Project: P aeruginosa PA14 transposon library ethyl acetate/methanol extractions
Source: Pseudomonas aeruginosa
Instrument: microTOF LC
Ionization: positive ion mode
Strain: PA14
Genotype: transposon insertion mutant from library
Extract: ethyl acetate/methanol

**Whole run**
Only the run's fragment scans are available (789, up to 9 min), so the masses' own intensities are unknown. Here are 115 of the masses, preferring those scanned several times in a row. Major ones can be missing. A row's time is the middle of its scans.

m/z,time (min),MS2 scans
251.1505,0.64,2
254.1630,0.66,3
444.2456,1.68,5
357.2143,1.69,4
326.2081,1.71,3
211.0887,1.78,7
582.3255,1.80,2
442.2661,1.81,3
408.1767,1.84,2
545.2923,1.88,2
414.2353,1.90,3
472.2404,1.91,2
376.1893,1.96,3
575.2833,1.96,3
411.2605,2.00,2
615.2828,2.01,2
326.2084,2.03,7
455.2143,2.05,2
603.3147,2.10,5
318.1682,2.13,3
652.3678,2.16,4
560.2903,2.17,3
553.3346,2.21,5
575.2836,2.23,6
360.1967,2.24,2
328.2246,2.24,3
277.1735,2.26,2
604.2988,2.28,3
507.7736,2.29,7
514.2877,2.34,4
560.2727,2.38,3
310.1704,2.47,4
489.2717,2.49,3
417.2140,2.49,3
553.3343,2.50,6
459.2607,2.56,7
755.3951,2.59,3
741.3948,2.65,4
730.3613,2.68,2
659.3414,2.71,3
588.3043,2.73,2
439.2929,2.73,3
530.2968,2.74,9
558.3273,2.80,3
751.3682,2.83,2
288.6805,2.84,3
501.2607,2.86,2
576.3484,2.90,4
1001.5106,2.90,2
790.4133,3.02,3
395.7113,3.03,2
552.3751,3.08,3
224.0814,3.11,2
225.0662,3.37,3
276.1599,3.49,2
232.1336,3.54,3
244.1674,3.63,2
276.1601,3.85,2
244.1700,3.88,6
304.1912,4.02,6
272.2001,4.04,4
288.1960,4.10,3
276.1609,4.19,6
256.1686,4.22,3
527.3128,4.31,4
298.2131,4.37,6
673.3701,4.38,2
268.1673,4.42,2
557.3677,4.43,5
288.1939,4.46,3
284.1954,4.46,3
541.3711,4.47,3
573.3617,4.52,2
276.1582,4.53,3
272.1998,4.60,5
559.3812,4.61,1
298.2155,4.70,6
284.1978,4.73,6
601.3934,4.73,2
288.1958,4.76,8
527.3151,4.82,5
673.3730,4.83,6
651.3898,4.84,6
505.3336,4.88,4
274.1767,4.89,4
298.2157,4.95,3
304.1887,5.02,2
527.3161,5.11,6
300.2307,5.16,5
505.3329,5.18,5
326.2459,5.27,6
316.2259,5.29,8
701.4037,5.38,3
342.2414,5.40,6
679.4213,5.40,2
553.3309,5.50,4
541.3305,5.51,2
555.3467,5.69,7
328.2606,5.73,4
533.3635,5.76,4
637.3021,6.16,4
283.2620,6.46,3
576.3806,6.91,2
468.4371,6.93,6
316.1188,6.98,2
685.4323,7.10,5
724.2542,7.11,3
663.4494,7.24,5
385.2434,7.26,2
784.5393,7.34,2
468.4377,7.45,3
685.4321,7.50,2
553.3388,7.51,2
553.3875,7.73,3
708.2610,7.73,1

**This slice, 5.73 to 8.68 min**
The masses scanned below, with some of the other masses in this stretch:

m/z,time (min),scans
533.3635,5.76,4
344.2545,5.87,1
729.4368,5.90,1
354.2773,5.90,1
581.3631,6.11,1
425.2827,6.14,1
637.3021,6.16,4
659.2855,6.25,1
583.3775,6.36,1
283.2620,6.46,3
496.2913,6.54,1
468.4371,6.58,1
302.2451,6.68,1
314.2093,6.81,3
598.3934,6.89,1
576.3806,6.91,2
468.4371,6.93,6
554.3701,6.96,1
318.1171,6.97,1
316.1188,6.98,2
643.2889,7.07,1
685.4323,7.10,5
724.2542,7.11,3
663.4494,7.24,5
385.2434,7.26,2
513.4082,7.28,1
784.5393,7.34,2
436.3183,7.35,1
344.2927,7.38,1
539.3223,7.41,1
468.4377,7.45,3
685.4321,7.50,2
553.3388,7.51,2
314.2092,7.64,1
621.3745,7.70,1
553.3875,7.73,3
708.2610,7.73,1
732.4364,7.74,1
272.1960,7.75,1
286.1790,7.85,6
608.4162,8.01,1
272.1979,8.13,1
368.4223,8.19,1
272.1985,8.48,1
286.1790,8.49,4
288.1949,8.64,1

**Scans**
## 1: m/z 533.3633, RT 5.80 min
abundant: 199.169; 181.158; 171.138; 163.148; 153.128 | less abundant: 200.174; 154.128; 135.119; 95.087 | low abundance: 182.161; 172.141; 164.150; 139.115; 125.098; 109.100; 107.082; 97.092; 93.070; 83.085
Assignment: [M+H]+ of C28H52O9; a weak lead is CCCCCCCCCC(CC(=O)OC(CCCCCCC)CC(=O)O)OC1OC(C)C(O)C(O)C1O or something close to it. Class: Fatty Acyls.
Candidates for C28H52O9 [M+H]+, with the chance of each:
  CCCCCCCCCC(CC(=O)OC(CCCCCCC)CC(=O)O)OC1OC(C)C(O)C(O)C1O (0.26)
  CCCCCCCCCC(CC(=O)O)OC(=O)CC(CCCCCCC)OC1OC(C)C(O)C(O)C1O (0.18)
  not listed (0.56)
Assigned peaks:
  83.085: C6H11+
  93.070: C7H9+
  95.087: C7H11+
  109.100: C8H13+
  135.119: C10H15+
  153.128: C10H17O+
  163.148: C12H19+
  171.138: C10H19O2+
  181.158: C12H21O+
  199.169: C12H23O2+

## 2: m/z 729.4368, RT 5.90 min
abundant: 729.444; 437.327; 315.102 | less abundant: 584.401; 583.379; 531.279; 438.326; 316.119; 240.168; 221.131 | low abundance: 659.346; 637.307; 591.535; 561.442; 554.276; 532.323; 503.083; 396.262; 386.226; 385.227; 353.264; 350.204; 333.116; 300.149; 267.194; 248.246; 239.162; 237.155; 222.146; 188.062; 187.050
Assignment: Ion C36H66NaO13+, likely [M+Na]+ of C36H66O13; structure open. This scan alone may not settle the call.
Candidates for C36H66O13 [M+Na]+, with the chance of each:
  CCCCCCCCCC(CC(=O)O)OC(=O)CC(CCCCCCCCC)OC1OC(C)C(O)C(O)C1OC1OC(C)C(O)C(O)C1O (0.35)
  not listed (0.65)
Assigned peaks:
  353.264: C19H38NaO4+
  561.442: C31H61O8+
  583.379: C30H56NaO9+
  729.444: precursor

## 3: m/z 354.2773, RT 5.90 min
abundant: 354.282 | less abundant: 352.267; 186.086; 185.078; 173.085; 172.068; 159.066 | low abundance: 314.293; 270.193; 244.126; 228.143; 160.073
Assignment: Ion formula probably C24H36NO+. This scan alone may not settle the call.

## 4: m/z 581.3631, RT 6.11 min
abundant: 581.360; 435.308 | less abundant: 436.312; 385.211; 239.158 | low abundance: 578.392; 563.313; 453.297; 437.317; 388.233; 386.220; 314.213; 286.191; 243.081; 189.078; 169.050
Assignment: Ion C30H54NaO9+, likely [M+Na]+ of C30H54O9; structure open. Class: Fatty Acyls. This scan alone may not settle the call.
Candidates for C30H54O9 [M+Na]+, with the chance of each:
  CCCCCCCC=CC(CC(=O)O)OC(=O)CC(CCCCCCCCC)OC1OC(C)C(O)C(O)C1O (in silico) (0.11)
  CCCCCCC=CCCCC(CC(=O)OC(CCCCCCC)CC(=O)O)OC1OC(C)C(O)C(O)C1O (0.04)
  not listed (0.85)
Assigned peaks:
  169.050: C8H9O4+
  189.078: C8H13O5+
  435.308: C24H44NaO5+
  581.360: precursor

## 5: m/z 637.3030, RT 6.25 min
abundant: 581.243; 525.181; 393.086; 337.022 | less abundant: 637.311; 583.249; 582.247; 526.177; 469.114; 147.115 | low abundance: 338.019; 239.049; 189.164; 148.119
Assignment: Ion formula probably C33H51O8P2+.
Candidates for C33H50O8P2 [M+H]+, with the chance of each:
  CC(C)(C)c1ccc(OP2(=O)OCC3(CO2)COP(=O)(Oc2ccc(C(C)(C)C)cc2C(C)(C)C)OC3)c(C(C)(C)C)c1 (0.47)
  not listed (0.53)
Assigned peaks:
  189.164: C14H21+
  393.086: C15H23O8P2+
  469.114: C21H27O8P2+
  525.181: C25H35O8P2+
  581.243: C29H43O8P2+ (loss of C4H8)
  637.311: precursor

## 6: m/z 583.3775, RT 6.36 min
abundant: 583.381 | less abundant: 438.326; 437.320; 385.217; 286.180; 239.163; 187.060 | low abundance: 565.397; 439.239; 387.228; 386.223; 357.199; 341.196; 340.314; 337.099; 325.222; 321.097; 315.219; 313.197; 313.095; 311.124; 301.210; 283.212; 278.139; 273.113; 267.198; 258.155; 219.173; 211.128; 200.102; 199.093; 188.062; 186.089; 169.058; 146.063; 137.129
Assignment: Ion C30H56NaO9+, likely [M+Na]+ of C30H56O9; structure open. This scan alone may not settle the call.
Candidates for C30H56O9 [M+Na]+, with the chance of each:
  CCCCCCCCCC(CC(=O)O)OC(=O)CC(CCCCCCCCC)OC1OC(C)C(O)C(O)C1O (0.40)
  not listed (0.60)
Assigned peaks:
  199.093: C8H16NaO4+
  211.128: C10H20NaO3+
  267.198: C16H27O3+
  301.210: C18H30NaO2+
  315.219: C17H31O5+
  325.222: C15H33O7+
  437.320: C24H46NaO5+
  583.381: precursor

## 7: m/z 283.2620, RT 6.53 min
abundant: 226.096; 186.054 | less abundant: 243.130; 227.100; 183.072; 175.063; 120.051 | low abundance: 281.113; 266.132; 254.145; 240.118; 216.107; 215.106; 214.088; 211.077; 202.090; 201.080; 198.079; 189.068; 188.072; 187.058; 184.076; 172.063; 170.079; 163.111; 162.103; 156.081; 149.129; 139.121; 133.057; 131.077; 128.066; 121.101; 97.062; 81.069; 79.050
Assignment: Ion formula probably C18H35O2+. This scan alone may not settle the call. Some main peaks are unassigned, so the spectrum may be mixed.

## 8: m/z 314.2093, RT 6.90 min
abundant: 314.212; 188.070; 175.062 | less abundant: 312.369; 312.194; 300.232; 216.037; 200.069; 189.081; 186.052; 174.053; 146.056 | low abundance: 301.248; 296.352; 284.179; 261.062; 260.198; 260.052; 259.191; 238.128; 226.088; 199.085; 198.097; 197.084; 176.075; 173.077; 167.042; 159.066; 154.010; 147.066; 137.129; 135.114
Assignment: Ion formula probably C20H28NO2+. Class: Quinolines and derivatives.
Candidates for C20H27NO2 [M+H]+, with the chance of each:
  1-hydroxy-2-[(Z)-undec-4-enyl]quinolin-4-one, CCCCCCC=CCCCc1cc(=O)c2ccccc2n1O (0.20)
  not listed (0.80)
Assigned peaks:
  174.053: C10H8NO2+
  188.070: C11H10NO2+
  200.069: C12H10NO2+
  314.212: precursor

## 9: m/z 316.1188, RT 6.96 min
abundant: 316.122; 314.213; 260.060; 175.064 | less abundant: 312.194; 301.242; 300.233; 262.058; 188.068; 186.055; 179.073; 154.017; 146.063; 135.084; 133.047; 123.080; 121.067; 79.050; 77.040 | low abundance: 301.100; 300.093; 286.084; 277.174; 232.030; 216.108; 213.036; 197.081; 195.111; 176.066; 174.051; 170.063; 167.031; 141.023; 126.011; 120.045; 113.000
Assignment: Ion formula probably C17H19ClN3O+.

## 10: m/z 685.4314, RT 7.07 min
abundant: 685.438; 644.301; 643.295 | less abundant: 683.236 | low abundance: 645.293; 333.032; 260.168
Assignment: Ion formula probably C42H63NaO4P+. Another ion of the same compound would help confirm this. Some main peaks are unassigned, so the spectrum may be mixed.

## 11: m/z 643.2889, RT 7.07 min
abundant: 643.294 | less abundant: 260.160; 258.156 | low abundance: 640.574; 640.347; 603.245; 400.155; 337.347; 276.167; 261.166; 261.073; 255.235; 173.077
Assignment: Ion formula probably C33H50NaO7P2+. Another ion of the same compound would help confirm this.
Assigned peaks:
  173.077: C6H14NaO4+
  337.347: C23H45O+
  643.294: precursor

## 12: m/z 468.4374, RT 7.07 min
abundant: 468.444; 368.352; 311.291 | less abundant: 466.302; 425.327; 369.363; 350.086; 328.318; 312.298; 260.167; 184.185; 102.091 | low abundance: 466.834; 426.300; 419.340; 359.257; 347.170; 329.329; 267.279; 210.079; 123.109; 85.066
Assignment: Likely CCCCCCCCCCCCCCCCCC(=O)OCCN1C(C)(C)CC(O)CC1(C)C or a close isomer (C29H57NO3, [M+H]+). Class: Fatty Acyls.
Assigned peaks:
  85.066: C5H9O+
  102.091: C5H12NO+
  311.291: C20H39O2+
  328.318: C20H42NO2+
  368.352: C23H46NO2+
  468.444: precursor

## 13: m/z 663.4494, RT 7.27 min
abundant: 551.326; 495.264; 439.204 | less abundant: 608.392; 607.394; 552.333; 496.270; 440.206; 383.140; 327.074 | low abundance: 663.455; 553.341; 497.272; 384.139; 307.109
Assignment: [M+H]+ of C42H63O4P, probably Tris(2,4-di-tert-butylphenyl)phosphate, CC(C)(C)c1ccc(OP(=O)(Oc2ccc(C(C)(C)C)cc2C(C)(C)C)Oc2ccc(C(C)(C)C)cc2C(C)(C)C)c(C(C)(C)C)c1. Class: Organic phosphoric acids and derivatives.
Candidates for C42H63O4P [M+H]+, with the chance of each:
  Tris(2,4-di-tert-butylphenyl)phosphate, CC(C)(C)c1ccc(OP(=O)(Oc2ccc(C(C)(C)C)cc2C(C)(C)C)Oc2ccc(C(C)(C)C)cc2C(C)(C)C)c(C(C)(C)C)c1 (0.84)
  not listed (0.16)
Assigned peaks:
  327.074: C18H16O4P+
  383.140: C22H24O4P+
  439.204: C26H32O4P+
  495.264: C30H40O4P+
  551.326: C34H48O4P+
  553.341: C34H50O4P+
  607.394: C38H56O4P+ (loss of C4H8)
  663.455: precursor

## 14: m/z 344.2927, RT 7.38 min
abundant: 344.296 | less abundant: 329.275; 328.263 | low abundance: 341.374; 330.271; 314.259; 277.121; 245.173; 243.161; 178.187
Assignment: Ion formula probably C23H38NO+. This scan alone may not settle the call.

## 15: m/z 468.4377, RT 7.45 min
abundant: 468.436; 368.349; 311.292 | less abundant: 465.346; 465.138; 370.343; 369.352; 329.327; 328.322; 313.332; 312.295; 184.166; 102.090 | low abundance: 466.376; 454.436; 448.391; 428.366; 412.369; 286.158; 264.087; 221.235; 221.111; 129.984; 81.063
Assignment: Likely CCCCCCCCCCCCCCCCCC(=O)OCCN1C(C)(C)CC(O)CC1(C)C or a close isomer (C29H57NO3, [M+H]+). Class: Fatty Acyls.
Assigned peaks:
  102.090: C5H12NO+
  311.292: C20H39O2+
  328.322: C20H42NO2+
  368.349: C23H46NO2+
  468.436: precursor

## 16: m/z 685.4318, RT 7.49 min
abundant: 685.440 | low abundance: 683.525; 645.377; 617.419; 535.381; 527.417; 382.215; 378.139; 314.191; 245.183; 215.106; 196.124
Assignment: Ion formula probably C42H63NaO4P+. Another ion of the same compound would help confirm this.

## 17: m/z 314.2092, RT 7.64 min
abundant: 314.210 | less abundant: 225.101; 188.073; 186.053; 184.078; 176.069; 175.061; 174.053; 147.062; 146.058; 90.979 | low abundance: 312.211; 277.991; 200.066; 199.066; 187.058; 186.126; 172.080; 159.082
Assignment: Ion C20H28NO2+, likely [M+H]+ of C20H27NO2; structure open.

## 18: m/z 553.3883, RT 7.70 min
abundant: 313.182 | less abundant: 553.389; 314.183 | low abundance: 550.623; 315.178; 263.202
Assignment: Ion C30H58NaO5S+, likely [M+Na]+ of C30H58O5S; structure open.
Candidates for C30H58O5S [M+Na]+, with the chance of each:
  Didodecyl 3,3'-sulphinylbispropionate, CCCCCCCCCCCCOC(=O)CC[S+]([O-])CCC(=O)OCCCCCCCCCCCC (0.37)
  not listed (0.63)

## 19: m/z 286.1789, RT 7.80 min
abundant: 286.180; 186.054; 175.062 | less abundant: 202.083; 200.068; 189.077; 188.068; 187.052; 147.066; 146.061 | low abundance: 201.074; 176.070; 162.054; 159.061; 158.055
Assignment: Likely calcium adduct ion: CaC15H29NNa+.

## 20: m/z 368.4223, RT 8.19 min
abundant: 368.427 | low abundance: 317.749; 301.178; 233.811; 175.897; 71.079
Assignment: Ion formula probably C25H54N+. This scan alone may not settle the call.

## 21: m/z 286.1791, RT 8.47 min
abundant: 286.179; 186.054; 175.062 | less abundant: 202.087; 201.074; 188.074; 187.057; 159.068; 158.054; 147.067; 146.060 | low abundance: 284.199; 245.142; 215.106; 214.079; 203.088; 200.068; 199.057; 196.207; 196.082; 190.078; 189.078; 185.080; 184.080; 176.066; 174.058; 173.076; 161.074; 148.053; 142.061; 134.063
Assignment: Likely calcium adduct ion: CaC15H29NNa+.

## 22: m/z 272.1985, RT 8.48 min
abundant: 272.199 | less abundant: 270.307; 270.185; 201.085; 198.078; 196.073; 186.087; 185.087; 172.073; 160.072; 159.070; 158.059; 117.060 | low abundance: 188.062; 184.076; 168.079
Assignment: Likely magnesium adduct ion: MgC13H27N3Na+. This scan alone may not settle the call.

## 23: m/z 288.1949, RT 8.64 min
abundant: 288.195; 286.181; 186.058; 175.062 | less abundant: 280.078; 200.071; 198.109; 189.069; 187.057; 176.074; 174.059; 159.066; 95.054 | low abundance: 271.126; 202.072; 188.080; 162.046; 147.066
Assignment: Ion formula probably C18H26NO2+. This scan alone may not settle the call.

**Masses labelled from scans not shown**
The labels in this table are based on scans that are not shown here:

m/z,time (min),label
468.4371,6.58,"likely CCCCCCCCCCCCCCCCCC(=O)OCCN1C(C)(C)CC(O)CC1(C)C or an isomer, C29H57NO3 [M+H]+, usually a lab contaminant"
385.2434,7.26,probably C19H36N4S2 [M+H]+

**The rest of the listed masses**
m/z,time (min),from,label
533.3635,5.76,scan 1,"tentatively CCCCCCCCCC(CC(=O)OC(CCCCCCC)CC(=O)O)OC1OC(C)C(O)C(O)C1O or an isomer, C28H52O9 [M+H]+"
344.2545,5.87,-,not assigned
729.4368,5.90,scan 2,probably C36H66O13 [M+Na]+
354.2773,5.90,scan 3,tentatively C24H36NO+
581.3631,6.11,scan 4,probably C30H54O9 [M+Na]+
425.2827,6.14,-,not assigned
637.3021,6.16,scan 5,tentatively C33H51O8P2+
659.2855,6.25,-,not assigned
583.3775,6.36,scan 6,probably C30H56O9 [M+Na]+
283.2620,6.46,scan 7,tentatively C18H35O2+ (the spectrum may be mixed)
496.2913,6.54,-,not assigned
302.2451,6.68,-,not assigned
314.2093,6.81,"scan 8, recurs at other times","tentatively C20H28NO2+ (perhaps background, or a peak's tail)"
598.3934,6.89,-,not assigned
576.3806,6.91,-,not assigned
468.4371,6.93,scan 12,"likely CCCCCCCCCCCCCCCCCC(=O)OCCN1C(C)(C)CC(O)CC1(C)C or an isomer, C29H57NO3 [M+H]+, usually a lab contaminant"
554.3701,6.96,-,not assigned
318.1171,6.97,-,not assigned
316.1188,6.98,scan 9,tentatively C17H19ClN3O+
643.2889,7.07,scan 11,tentatively C33H50NaO7P2+
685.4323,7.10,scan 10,tentatively C42H63NaO4P+ (the spectrum may be mixed)
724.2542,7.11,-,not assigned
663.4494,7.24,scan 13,"likely Tris(2,4-di-tert-butylphenyl)phosphate, C42H63O4P [M+H]+, usually a lab contaminant"
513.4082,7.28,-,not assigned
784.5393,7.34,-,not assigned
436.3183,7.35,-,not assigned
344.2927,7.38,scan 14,tentatively C23H38NO+
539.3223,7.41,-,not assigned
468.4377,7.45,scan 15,"likely CCCCCCCCCCCCCCCCCC(=O)OCCN1C(C)(C)CC(O)CC1(C)C or an isomer, C29H57NO3 [M+H]+, usually a lab contaminant"
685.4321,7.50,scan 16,tentatively C42H63NaO4P+
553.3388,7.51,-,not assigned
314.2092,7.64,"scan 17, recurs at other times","probably C20H27NO2 [M+H]+ (perhaps background, or a peak's tail)"
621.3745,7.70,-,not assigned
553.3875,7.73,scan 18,probably C30H58O5S [M+Na]+
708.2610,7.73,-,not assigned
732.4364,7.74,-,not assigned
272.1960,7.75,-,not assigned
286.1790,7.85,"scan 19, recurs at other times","probably a calcium adduct ion (perhaps background, or a peak's tail)"
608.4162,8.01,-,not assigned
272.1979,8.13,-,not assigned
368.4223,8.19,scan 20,tentatively C25H54N+
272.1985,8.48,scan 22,probably a magnesium adduct ion
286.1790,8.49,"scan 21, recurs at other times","probably a calcium adduct ion (perhaps background, or a peak's tail)"
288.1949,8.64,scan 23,tentatively C18H26NO2+